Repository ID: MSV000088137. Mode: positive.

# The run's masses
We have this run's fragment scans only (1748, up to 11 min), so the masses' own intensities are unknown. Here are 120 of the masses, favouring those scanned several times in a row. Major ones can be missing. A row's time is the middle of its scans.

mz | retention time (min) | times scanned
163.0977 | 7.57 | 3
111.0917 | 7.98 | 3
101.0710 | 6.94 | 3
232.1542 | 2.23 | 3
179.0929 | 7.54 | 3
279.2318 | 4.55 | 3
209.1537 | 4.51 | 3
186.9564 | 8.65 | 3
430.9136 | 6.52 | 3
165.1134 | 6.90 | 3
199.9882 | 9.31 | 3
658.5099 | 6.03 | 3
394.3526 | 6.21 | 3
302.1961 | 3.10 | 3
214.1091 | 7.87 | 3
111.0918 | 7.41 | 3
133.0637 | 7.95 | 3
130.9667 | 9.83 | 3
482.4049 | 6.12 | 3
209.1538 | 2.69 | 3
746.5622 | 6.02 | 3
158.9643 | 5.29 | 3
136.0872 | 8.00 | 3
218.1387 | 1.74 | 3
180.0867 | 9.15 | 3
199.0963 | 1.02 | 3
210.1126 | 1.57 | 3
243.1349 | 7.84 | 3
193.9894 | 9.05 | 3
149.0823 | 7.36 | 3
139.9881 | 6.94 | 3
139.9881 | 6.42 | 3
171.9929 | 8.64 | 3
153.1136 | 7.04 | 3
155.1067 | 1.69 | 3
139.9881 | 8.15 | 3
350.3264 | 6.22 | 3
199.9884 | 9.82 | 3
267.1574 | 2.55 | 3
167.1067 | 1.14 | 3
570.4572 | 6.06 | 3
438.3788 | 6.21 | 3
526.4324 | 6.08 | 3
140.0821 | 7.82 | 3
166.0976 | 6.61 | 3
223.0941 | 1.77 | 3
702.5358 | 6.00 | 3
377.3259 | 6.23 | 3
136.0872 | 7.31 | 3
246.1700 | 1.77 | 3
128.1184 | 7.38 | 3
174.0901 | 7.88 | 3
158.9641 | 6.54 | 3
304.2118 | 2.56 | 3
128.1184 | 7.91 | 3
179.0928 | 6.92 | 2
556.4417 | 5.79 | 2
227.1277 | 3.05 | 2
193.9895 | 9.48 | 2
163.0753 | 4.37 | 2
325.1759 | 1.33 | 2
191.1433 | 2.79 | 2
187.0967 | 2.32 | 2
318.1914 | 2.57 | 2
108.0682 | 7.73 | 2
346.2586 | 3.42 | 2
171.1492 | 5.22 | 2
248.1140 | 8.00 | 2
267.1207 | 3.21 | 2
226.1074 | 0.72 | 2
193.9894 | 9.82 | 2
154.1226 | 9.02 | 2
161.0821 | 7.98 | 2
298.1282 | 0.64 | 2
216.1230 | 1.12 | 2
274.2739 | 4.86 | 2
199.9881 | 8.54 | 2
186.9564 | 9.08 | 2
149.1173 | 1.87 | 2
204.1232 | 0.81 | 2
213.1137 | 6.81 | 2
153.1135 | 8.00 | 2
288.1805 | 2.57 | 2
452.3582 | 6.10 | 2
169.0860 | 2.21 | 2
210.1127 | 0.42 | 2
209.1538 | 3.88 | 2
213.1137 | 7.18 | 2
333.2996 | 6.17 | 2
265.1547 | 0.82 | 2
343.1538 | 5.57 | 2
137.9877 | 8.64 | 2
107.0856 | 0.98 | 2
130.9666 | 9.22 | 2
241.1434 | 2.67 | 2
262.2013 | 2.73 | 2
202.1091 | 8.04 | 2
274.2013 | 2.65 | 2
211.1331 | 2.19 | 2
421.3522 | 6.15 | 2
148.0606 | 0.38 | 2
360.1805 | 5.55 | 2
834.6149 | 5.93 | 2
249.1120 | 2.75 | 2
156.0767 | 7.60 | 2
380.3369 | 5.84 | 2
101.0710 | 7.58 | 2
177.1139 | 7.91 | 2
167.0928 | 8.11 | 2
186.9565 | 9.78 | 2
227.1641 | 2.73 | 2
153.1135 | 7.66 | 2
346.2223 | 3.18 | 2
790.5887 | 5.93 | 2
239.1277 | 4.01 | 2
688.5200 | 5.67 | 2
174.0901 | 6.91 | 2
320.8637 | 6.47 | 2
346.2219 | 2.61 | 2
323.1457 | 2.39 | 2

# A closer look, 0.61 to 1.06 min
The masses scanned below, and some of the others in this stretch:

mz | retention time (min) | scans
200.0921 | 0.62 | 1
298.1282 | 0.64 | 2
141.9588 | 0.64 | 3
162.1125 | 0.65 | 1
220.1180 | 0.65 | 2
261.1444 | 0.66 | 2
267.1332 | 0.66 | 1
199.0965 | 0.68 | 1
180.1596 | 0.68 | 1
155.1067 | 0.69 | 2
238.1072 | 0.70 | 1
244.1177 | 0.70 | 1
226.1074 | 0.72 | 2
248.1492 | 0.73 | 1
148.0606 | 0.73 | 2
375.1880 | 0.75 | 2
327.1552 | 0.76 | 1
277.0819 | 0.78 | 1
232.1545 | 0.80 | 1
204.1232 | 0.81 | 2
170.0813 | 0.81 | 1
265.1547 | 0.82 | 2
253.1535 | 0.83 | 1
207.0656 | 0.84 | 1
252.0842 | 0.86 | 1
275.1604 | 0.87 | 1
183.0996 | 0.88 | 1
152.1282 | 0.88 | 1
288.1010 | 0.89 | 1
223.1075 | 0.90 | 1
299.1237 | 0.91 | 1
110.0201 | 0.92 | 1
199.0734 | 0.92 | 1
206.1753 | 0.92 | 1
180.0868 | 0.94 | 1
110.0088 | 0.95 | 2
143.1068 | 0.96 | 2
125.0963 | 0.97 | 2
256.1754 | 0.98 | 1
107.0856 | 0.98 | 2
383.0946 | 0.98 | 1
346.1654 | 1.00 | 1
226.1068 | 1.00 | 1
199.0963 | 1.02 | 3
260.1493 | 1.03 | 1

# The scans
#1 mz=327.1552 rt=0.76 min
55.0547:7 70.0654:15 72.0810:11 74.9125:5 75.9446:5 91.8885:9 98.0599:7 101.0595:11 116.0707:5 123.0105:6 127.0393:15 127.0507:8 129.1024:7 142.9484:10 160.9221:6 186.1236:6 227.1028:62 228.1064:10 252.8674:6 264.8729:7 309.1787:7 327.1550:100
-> Best ion formula, uncertain: C15H23N2O6+.
Assigned peaks:
- m/z 55.0547 C4H7+
- m/z 70.0654 C4H8N+
- m/z 72.0810 C4H10N+
- m/z 98.0599 C5H8NO+
- m/z 101.0595 C5H9O2+
- m/z 116.0707 C5H10NO2+
- m/z 127.0393 C6H7O3+
- m/z 127.0507 C5H7N2O2+
- m/z 129.1024 C6H13N2O+
- m/z 227.1028 C10H15N2O4+
- m/z 327.1550 C15H23N2O6+ (precursor)

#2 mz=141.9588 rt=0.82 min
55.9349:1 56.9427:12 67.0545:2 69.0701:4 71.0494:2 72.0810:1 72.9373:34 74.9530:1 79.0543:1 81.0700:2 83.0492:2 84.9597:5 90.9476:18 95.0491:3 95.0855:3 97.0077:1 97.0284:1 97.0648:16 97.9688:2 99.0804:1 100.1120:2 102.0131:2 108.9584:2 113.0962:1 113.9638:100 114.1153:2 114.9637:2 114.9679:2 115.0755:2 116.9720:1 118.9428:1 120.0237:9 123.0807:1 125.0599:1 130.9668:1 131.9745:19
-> Likely inorganic or metal-containing ion.

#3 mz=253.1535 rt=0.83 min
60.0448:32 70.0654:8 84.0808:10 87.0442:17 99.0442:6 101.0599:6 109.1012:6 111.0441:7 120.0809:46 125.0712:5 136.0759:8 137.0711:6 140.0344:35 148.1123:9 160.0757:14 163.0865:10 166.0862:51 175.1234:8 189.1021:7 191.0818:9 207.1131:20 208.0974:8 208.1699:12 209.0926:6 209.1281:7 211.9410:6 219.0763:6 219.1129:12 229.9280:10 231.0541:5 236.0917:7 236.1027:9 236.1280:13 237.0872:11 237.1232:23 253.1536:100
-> Precursor loses NH3 to 236.1280. Fragments with one fitting formula: 148.1123 C10H14N+, 140.0344 C6H6NO3+, 137.0711 C7H9N2O+, 136.0759 C8H10NO+, 125.0712 C6H9N2O+, 120.0809 C8H10N+, 111.0441 C6H7O2+, 109.1012 C8H13+, 101.0599 C5H9O2+, 99.0442 C5H7O2+, 87.0442 C4H7O2+, 84.0808 C5H10N+, 70.0654 C4H8N+, 60.0448 C2H6NO+. Commonly read as 136.0759 (tyrosine immonium), 120.0809 (phenylalanine immonium), 84.0808 (lysine or pipecolate immonium), though other structures fit.

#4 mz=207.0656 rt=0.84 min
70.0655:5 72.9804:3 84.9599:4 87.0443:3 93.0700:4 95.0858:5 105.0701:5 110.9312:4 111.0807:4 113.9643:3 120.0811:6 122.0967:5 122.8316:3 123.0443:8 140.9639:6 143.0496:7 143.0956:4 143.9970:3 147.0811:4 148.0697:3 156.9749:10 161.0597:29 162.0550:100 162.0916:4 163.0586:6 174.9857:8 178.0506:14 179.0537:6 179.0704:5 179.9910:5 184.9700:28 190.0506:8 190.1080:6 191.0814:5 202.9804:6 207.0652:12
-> Best ion formula, uncertain: C11H11O4+. This scan alone may not settle the call. Much of the strong signal is not assigned to this ion.

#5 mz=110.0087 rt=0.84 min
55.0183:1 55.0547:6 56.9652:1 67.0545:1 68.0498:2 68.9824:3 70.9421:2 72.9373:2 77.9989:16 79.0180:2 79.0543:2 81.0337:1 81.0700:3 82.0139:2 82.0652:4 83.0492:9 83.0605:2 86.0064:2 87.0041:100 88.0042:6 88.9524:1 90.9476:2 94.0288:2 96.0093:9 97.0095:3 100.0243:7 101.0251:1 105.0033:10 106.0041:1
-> Likely magnesium adduct ion: MgC3H4NO2+.

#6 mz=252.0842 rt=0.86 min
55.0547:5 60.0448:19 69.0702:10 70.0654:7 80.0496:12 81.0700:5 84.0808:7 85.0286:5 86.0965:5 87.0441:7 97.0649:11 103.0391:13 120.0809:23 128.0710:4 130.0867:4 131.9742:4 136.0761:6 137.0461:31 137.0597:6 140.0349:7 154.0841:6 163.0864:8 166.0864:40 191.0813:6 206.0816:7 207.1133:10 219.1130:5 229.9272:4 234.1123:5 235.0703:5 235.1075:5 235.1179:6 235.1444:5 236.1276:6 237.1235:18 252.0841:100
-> Best ion formula, uncertain: C10H15NNaO5+. This ion alone may not settle the call.
Assigned peaks:
- m/z 55.0547 C4H7+
- m/z 60.0448 C2H6NO+
- m/z 69.0702 C5H9+
- m/z 70.0654 C4H8N+
- m/z 80.0496 C5H6N+
- m/z 81.0700 C6H9+
- m/z 84.0808 C5H10N+
- m/z 85.0286 C4H5O2+
- m/z 86.0965 C5H12N+
- m/z 87.0441 C4H7O2+
- m/z 97.0649 C6H9O+
- m/z 103.0391 C4H7O3+
- m/z 120.0809 C8H10N+
- m/z 128.0710 C6H10NO2+
- m/z 130.0867 C6H12NO2+
- m/z 136.0761 C8H10NO+
- m/z 137.0597 C8H9O2+
- m/z 140.0349 C6H6NO3+
- m/z 154.0841 C6H13NNaO2+ loss of C4H2O3
- m/z 166.0864 C9H12NO2+ loss of CH3NaO3
- m/z 252.0841 C10H15NNaO5+ (precursor)

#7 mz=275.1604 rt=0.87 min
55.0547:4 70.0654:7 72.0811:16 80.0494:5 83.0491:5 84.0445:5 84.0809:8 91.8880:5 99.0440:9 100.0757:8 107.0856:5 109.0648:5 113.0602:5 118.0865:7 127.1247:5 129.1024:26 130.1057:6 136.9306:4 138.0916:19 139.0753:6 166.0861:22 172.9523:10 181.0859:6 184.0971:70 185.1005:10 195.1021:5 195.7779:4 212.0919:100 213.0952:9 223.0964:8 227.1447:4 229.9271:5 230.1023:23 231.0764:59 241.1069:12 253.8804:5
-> Best ion formula, uncertain: C12H23N2O5+.
Assigned peaks:
- m/z 55.0547 C4H7+
- m/z 70.0654 C4H8N+
- m/z 72.0811 C4H10N+
- m/z 80.0494 C5H6N+
- m/z 83.0491 C5H7O+
- m/z 84.0445 C4H6NO+
- m/z 84.0809 C5H10N+
- m/z 99.0440 C5H7O2+
- m/z 100.0757 C5H10NO+
- m/z 107.0856 C8H11+
- m/z 109.0648 C7H9O+
- m/z 113.0602 C6H9O2+
- m/z 118.0865 C5H12NO2+
- m/z 129.1024 C6H13N2O+
- m/z 138.0916 C8H12NO+
- m/z 139.0753 C8H11O2+
- m/z 166.0861 C9H12NO2+
- m/z 181.0859 C10H13O3+
- m/z 184.0971 C9H14NO3+ loss of C3H9NO2
- m/z 195.1021 C11H15O3+
- m/z 212.0919 C10H14NO4+
- m/z 230.1023 C10H16NO5+ loss of C2H7N

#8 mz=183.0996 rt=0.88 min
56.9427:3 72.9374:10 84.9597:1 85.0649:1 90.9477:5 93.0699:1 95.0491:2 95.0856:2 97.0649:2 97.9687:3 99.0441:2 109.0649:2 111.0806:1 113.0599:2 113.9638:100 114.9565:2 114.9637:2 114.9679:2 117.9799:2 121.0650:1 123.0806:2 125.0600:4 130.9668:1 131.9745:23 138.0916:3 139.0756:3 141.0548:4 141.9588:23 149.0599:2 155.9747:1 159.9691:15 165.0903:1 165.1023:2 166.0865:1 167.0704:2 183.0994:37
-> Likely inorganic or metal-containing ion.

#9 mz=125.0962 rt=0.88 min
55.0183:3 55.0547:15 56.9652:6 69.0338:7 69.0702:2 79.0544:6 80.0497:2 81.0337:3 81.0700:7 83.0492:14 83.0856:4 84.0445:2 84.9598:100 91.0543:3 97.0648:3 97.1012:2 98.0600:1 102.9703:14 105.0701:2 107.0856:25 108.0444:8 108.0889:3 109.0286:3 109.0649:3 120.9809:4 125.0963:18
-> Likely formula C8H12O ([M+H]+, ion C8H13O+). Much of the strong signal is not assigned to this ion.

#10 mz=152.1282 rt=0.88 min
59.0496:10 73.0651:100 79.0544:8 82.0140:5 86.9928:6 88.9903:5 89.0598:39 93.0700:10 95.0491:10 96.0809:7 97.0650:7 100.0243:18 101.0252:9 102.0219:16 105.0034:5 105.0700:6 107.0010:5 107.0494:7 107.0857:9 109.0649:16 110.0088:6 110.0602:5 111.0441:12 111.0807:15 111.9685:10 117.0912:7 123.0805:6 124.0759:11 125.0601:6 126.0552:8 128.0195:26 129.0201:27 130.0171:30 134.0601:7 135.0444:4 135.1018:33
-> Tentatively 2-(2-Ethoxyethoxy)ethanol, CCOCCOCCO (C6H14O3, [M+NH4]+).

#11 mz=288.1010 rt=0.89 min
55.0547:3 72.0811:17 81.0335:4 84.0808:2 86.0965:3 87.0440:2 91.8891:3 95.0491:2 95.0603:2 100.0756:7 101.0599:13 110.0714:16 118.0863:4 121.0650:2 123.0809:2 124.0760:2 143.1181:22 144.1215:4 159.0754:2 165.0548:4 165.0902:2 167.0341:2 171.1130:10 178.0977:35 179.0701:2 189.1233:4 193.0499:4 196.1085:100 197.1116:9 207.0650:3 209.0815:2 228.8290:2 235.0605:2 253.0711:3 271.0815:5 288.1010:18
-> Candidate ion formulas, none certain: C11H18N3O4S+ 0.60. Top candidate: [M+H]+ of C11H17N3O4S. If C11H18N3O4S+: fragment formulas: 196.1085 C9H14N3O2+, 193.0499 C10H9O4+, 178.0977 C9H12N3O+, 171.1130 C8H15N2O2+, 143.1181 C7H15N2O+, 118.0863 C5H12NO2+, 110.0714 C5H8N3+, 101.0599 C5H9O2+, 100.0756 C5H10NO+, 81.0335 C5H5O+, 72.0811 C4H10N+.

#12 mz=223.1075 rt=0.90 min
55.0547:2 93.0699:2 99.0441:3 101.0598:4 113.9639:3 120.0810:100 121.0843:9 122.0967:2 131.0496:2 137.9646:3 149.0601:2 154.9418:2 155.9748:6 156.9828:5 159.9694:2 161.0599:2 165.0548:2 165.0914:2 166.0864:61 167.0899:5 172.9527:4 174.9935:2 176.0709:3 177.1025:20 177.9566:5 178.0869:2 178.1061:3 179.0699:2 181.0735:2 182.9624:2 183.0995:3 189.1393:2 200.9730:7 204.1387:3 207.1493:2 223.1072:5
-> Likely Glycyl-phenylalanine, NCC(=O)NC(Cc1ccccc1)C(=O)O or a close isomer (C11H14N2O3, [M+H]+). Likely class: Carboxylic acids and derivatives.
Assigned peaks:
- m/z 120.0810 C8H10N+
- m/z 166.0864 C9H12NO2+ loss of C2H3NO
- m/z 177.1025 C10H13N2O+ loss of CH2O2
- m/z 223.1072 C11H15N2O3+ (precursor)

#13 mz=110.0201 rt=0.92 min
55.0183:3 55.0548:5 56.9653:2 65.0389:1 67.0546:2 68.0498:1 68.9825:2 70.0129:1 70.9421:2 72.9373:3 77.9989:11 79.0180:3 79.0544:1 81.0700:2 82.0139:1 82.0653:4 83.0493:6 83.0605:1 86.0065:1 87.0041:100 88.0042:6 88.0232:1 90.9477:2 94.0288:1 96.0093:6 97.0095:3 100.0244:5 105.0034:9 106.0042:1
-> Likely inorganic or metal-containing ion.

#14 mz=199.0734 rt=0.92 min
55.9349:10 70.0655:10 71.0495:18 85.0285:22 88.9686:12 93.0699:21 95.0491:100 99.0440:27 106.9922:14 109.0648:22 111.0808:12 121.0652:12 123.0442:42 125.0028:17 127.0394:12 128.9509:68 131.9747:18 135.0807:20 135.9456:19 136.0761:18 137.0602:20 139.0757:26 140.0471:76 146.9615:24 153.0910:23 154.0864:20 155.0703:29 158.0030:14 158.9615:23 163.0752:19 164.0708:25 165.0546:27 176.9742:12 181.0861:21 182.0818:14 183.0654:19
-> Fragments with one fitting formula: 155.0703 C8H11O3+, 137.0602 C8H9O2+, 136.0761 C8H10NO+, 135.0807 C9H11O+, 127.0394 C6H7O3+, 123.0442 C7H7O2+, 121.0652 C8H9O+, 111.0808 C7H11O+, 109.0648 C7H9O+, 99.0440 C5H7O2+, 95.0491 C6H7O+, 93.0699 C7H9+, 85.0285 C4H5O2+, 71.0495 C4H7O+, 70.0655 C4H8N+. Commonly read as 136.0761 (tyrosine immonium), though other structures fit.

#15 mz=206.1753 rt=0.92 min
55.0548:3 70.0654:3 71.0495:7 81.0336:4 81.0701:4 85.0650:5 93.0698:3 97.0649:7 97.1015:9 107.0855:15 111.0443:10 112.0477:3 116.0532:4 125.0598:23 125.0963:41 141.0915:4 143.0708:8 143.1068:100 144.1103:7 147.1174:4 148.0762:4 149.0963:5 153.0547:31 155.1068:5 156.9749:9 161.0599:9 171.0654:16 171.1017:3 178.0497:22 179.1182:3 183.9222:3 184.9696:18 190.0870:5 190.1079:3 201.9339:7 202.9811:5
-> Likely formula C10H20O3 ([M+NH4]+, ion C10H24NO3+).
Assigned peaks:
- m/z 71.0495 C4H7O+
- m/z 85.0650 C5H9O+
- m/z 97.0649 C6H9O+
- m/z 97.1015 C7H13+
- m/z 107.0855 C8H11+
- m/z 125.0963 C8H13O+
- m/z 143.1068 C8H15O2+

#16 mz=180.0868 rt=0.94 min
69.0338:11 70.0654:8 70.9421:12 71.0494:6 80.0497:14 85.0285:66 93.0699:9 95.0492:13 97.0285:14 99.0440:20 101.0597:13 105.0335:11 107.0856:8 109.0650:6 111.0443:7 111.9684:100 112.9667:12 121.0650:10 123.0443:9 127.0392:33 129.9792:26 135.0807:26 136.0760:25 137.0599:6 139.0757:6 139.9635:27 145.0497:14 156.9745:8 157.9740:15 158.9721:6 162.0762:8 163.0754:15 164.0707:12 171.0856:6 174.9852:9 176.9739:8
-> Likely formula C6H10O5 ([M+NH4]+, ion C6H14NO5+). Much of the strong signal is not assigned to this ion.

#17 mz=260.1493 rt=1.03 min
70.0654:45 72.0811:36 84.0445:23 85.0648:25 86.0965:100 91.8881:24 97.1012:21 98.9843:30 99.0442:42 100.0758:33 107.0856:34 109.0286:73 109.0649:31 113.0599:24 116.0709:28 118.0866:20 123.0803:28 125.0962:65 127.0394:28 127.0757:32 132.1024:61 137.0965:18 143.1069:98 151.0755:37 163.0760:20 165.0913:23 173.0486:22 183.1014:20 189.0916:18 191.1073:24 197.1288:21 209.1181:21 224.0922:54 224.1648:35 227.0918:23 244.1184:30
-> Best ion formula, uncertain: C12H22NO5+.
Assigned peaks:
- m/z 70.0654 C4H8N+
- m/z 72.0811 C4H10N+
- m/z 84.0445 C4H6NO+
- m/z 85.0648 C5H9O+
- m/z 86.0965 C5H12N+
- m/z 97.1012 C7H13+
- m/z 99.0442 C5H7O2+
- m/z 100.0758 C5H10NO+
- m/z 107.0856 C8H11+
- m/z 109.0286 C6H5O2+
- m/z 109.0649 C7H9O+
- m/z 113.0599 C6H9O2+
- m/z 116.0709 C5H10NO2+
- m/z 118.0866 C5H12NO2+
- m/z 123.0803 C8H11O+
- m/z 125.0962 C8H13O+
- m/z 127.0394 C6H7O3+
- m/z 127.0757 C7H11O2+
- m/z 132.1024 C6H14NO2+
- m/z 137.0965 C9H13O+
- m/z 143.1069 C8H15O2+
- m/z 151.0755 C9H11O2+
- m/z 163.0760 C10H11O2+
- m/z 165.0913 C10H13O2+
- m/z 183.1014 C10H15O3+ loss of C2H7NO2
- m/z 189.0916 C12H13O2+
- m/z 244.1184 C11H18NO5+ loss of CH4

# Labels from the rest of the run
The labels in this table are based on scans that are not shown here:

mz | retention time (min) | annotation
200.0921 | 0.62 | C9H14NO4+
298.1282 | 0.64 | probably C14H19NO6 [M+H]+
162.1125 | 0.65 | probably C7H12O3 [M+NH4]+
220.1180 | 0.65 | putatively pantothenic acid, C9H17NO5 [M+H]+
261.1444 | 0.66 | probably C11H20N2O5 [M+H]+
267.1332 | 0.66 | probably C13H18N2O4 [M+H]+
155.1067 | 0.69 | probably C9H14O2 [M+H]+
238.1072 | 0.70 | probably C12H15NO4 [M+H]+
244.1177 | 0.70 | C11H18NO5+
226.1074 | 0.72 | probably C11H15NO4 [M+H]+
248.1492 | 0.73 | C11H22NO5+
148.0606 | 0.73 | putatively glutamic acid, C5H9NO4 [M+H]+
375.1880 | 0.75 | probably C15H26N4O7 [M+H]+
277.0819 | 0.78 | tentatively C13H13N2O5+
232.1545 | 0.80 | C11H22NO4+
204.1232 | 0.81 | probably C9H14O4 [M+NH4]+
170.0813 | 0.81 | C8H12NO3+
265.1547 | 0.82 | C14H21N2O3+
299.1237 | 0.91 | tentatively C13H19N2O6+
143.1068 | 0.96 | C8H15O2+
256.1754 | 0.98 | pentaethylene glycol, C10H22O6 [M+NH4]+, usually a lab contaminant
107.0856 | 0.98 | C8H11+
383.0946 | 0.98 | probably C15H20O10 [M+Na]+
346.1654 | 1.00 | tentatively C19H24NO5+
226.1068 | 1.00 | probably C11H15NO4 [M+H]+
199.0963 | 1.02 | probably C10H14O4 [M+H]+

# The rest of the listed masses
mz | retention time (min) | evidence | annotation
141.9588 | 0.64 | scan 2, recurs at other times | probably an inorganic or metal-containing ion (perhaps background, or a peak's tail)
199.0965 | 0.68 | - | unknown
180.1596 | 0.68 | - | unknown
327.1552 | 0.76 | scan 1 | tentatively C15H23N2O6+
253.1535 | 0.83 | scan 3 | unknown
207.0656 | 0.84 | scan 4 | tentatively C11H11O4+ (the spectrum may be mixed)
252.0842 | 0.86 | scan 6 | tentatively C10H15NNaO5+
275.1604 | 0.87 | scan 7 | tentatively C12H23N2O5+
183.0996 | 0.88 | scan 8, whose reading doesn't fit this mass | unknown
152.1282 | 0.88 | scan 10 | tentatively 2-(2-Ethoxyethoxy)ethanol, C6H14O3 [M+NH4]+, usually a lab contaminant
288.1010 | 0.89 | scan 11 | unknown
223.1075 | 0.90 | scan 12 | likely Glycyl-phenylalanine or an isomer, C11H14N2O3 [M+H]+
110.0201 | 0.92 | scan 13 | probably an inorganic or metal-containing ion
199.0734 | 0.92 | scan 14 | unknown
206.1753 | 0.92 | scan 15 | probably C10H20O3 [M+NH4]+
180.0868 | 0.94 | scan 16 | probably C6H10O5 [M+NH4]+ (the spectrum may be mixed)
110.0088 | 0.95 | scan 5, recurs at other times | probably a magnesium adduct ion (perhaps background, or a peak's tail)
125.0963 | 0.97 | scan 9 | probably C8H12O [M+H]+ (the spectrum may be mixed)
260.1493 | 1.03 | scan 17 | tentatively C12H22NO5+